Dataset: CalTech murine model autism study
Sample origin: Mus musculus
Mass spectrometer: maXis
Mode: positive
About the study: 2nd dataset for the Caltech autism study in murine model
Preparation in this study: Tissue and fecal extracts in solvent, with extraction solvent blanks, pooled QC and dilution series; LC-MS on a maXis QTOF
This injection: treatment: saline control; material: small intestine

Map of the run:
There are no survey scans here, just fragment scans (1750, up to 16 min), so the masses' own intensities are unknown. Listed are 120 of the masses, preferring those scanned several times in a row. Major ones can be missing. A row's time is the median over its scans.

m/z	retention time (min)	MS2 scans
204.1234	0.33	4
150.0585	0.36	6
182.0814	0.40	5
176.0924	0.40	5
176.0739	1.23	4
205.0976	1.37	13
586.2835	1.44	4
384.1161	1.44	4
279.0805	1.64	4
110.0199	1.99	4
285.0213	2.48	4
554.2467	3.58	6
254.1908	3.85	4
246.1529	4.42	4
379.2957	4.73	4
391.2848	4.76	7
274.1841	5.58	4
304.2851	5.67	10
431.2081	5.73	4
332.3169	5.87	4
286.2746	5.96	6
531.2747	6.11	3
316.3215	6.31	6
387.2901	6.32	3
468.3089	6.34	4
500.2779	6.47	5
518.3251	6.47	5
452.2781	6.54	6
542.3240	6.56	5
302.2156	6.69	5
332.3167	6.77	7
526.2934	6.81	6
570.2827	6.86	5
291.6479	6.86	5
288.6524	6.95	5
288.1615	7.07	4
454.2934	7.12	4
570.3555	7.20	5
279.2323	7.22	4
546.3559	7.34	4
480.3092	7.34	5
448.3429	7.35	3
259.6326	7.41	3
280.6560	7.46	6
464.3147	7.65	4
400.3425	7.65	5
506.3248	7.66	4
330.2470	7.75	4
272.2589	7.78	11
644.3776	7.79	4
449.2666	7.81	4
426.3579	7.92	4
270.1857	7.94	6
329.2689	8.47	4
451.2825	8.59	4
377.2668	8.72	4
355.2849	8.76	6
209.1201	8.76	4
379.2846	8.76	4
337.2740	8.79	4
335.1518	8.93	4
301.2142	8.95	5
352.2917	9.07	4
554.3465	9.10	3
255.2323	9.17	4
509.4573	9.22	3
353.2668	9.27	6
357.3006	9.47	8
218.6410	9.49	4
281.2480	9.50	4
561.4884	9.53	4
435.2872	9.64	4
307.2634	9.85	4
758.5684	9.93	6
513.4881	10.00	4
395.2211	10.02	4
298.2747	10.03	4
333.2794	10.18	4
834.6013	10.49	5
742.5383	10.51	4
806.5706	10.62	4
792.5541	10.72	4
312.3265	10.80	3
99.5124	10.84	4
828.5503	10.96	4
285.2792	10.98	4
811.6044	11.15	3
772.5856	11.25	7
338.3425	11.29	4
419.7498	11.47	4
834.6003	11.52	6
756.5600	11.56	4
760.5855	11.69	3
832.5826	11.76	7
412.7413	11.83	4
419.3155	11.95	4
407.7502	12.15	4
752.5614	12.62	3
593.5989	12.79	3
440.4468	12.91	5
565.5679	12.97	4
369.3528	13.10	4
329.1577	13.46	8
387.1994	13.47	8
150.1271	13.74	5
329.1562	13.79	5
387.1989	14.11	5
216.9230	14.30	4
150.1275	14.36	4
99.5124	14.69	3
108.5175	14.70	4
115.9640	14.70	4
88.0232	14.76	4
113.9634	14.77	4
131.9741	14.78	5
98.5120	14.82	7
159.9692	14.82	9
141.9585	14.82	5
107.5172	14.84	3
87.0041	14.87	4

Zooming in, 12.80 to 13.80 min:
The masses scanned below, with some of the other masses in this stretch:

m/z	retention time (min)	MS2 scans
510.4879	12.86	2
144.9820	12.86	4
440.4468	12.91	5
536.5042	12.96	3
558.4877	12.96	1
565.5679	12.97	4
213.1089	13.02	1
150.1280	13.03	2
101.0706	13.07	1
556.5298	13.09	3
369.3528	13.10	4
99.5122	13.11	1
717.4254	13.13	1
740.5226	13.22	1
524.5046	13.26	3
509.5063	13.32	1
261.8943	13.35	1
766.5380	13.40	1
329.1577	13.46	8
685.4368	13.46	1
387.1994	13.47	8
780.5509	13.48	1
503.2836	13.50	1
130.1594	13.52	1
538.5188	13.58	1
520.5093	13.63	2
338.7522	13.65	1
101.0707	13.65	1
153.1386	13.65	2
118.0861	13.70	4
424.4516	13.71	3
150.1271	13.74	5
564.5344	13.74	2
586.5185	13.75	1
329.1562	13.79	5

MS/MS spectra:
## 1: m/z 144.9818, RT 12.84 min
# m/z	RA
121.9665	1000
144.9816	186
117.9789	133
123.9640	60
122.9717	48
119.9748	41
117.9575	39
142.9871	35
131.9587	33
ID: Reads as inorganic or metal-containing ion. (p = 0.80)

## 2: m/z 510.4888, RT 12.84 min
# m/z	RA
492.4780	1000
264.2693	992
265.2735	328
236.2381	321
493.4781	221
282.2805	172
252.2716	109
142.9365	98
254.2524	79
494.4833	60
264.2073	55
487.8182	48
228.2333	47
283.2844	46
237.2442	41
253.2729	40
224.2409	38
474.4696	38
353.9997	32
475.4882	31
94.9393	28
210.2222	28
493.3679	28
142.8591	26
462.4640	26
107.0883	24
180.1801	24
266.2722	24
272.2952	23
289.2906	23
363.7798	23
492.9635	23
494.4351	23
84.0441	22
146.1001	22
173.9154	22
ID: Assigned product ions: 492.4780 C32H62NO2+, 264.2693 C18H34N+. Cer 32:1;O2, C32H63NO3, [M+H]+; ceramide by its class-specific fragments.

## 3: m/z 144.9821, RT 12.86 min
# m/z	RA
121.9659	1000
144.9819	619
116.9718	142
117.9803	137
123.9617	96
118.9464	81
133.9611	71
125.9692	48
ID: Reads as inorganic or metal-containing ion. (p = 0.80)

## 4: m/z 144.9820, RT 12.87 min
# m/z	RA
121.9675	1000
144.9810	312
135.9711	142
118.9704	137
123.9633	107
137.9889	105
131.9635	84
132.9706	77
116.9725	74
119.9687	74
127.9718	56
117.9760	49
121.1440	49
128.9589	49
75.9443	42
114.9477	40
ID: Reads as inorganic or metal-containing ion. (p = 0.80)

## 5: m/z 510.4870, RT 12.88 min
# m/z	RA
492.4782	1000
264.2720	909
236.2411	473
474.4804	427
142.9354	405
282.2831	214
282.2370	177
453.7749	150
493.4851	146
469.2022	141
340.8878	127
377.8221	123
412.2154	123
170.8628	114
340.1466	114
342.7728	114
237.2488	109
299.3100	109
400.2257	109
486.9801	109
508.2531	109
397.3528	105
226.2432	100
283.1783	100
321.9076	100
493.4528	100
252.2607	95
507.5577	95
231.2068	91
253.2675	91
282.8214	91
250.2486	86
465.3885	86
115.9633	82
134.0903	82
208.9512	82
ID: Likely the lipid Cer 32:1;O2 (C32H63NO3, [M+H]+). Some main peaks are unassigned, so the spectrum may be mixed.

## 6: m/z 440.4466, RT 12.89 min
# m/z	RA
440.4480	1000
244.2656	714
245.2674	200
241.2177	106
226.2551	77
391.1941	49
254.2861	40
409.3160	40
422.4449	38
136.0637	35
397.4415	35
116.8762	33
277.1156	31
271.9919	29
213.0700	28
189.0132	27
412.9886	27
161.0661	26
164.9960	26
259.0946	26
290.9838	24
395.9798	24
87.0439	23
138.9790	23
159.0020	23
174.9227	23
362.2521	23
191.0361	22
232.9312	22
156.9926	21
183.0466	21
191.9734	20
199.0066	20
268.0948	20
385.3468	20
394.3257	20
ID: Ion formula probably C28H58NO2+.

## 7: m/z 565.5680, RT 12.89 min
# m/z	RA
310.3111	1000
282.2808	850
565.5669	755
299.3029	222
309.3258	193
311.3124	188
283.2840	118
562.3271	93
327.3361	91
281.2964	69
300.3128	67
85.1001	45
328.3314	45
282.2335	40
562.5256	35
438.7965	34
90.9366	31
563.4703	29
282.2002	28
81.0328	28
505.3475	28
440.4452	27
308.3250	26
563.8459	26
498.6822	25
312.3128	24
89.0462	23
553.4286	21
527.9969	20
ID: Ion formula C36H73N2O2+; adduct and structure open. A better scan would help confirm this.

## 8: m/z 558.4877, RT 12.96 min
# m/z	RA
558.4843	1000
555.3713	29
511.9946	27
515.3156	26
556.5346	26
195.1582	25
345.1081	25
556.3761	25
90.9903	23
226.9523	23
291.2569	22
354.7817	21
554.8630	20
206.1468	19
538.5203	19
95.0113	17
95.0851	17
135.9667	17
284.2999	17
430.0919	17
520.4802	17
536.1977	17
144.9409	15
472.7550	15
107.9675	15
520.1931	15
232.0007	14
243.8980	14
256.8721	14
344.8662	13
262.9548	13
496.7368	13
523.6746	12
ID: Ion formula C34H65NNaO3+; adduct and structure open. This ion alone may not settle the call.

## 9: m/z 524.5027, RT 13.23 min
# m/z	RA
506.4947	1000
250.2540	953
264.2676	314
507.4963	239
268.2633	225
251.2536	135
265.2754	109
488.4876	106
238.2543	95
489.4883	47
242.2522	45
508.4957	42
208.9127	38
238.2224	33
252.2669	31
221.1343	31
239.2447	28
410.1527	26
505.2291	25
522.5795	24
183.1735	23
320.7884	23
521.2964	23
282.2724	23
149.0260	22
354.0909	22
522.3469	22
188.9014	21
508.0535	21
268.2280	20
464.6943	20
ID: Likely formula C33H65NO3 ([M+H]+, ion C33H66NO3+). A better scan would help confirm this. (p = 0.73)

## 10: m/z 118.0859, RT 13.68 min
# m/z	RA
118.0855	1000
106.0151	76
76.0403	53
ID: Ion formula probably C5H12NO2+. A better scan would help confirm this.

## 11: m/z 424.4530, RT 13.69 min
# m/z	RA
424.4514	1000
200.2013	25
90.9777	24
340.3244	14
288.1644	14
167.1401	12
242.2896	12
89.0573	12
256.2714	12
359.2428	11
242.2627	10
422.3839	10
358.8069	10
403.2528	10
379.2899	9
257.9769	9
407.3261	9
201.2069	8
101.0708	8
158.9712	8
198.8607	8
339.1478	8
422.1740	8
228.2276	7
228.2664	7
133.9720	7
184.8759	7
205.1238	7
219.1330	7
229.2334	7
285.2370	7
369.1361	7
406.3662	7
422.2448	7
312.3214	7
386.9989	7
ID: Ion formula probably C28H58NO+. A better scan would help confirm this.

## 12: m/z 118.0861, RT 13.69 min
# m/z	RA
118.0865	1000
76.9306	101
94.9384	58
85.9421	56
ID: Ion formula probably C5H12NO2+. A better scan would help confirm this.

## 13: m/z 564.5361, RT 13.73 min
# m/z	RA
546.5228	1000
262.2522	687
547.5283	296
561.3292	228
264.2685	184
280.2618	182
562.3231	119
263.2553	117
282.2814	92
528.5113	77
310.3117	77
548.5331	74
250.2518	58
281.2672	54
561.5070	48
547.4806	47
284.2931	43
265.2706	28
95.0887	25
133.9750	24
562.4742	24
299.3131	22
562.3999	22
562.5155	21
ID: Losses from the precursor: H2O to 546.5228. Likely formula C36H69NO3 ([M+H]+, ion C36H70NO3+). A better scan would help confirm this. (p = 0.83).
Chance of each structure for C36H69NO3 [M+H]+: CCCCCCCCC=CCCCCCCCC(=O)NC(CO)C(=O)CCCCCCCCCCCCCCC (in silico): 0.11; (2-amino-3-hydroxyoctadec-4-enyl) (Z)-octadec-9-enoate, CCCCCCCCC=CCCCCCCCC(=O)OCC(N)C(O)C=CCCCCCCCCCCCCC: 0.08; something else: 0.81

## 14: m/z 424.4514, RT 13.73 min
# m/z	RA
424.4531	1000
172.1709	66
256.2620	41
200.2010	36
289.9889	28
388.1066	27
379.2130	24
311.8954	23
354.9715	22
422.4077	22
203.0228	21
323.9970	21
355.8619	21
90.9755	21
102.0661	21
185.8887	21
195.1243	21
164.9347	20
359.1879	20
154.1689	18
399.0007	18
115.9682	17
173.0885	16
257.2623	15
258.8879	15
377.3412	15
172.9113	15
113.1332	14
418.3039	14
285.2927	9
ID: Ion formula probably C28H58NO+. A better scan would help confirm this.

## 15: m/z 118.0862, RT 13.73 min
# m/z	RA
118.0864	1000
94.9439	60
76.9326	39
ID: Ion formula probably C5H12NO2+.

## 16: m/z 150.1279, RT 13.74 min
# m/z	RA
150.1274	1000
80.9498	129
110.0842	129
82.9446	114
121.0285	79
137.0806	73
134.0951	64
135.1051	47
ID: Ion formula probably C10H16N+.

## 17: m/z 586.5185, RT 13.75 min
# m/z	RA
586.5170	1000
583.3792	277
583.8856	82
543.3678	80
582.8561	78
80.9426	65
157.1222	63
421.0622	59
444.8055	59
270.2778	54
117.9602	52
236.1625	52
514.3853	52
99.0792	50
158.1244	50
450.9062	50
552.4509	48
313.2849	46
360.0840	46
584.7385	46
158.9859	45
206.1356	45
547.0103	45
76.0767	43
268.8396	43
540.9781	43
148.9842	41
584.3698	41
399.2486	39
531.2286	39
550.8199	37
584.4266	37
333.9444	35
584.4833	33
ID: Appears at about the same time as scan 13, and together they fit one molecule, C36H69NO3, as [M+H]+ there and [M+Na]+ here. The ion is then C36H69NNaO3+.

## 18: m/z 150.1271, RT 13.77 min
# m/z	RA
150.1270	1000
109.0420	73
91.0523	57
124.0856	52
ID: Losses from the precursor: C3H9N to 91.0523. Ion formula probably C10H16N+. A better scan would help confirm this.

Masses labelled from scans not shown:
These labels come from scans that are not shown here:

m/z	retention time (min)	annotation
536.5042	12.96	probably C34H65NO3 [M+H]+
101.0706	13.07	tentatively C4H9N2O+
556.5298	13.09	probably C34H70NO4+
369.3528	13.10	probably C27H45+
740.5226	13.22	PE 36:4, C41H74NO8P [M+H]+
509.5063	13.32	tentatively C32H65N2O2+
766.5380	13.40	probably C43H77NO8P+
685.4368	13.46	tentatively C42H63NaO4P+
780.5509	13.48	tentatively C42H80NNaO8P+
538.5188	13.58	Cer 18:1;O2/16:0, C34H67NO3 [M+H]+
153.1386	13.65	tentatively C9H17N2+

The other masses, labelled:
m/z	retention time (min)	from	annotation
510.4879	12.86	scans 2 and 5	Cer 32:1;O2, C32H63NO3 [M+H]+
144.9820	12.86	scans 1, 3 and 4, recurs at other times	probably an inorganic or metal-containing ion (perhaps background, or a peak's tail)
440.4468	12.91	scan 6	tentatively C28H58NO2+
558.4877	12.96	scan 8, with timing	probably [M+Na]+ of the molecule that gives 536.5042 (C34H65NO3)
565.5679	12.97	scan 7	probably C36H73N2O2+
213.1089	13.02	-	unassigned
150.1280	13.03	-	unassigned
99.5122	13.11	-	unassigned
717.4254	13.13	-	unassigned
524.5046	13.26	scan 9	probably C33H65NO3 [M+H]+
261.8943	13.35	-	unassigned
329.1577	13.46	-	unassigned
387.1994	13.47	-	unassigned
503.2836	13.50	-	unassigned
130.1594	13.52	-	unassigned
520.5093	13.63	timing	probably [M+H-H2O]+ of the molecule that gives 538.5188 (Cer 18:1;O2/16:0)
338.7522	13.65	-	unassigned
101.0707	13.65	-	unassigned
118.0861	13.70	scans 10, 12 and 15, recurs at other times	tentatively C5H12NO2+ (perhaps background, or a peak's tail)
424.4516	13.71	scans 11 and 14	tentatively C28H58NO+
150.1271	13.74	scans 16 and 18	tentatively C10H16N+
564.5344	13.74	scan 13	probably C36H69NO3 [M+H]+
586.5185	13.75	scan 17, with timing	probably [M+Na]+ of the molecule that gives 564.5344 (C36H69NO3)
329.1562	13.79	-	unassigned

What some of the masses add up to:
- At 12.96 min, 2 masses probably come from one molecule, C34H65NO3: 536.5042 [M+H]+ and 558.4877 [M+Na]+.
- At 13.58 min, 2 masses probably come from one molecule, Cer 18:1;O2/16:0 (C34H67NO3): 538.5188 [M+H]+ and 520.5093 [M+H-H2O]+.
- At 13.74 min, 2 masses probably come from one molecule, C36H69NO3: 564.5344 [M+H]+ and 586.5185 [M+Na]+.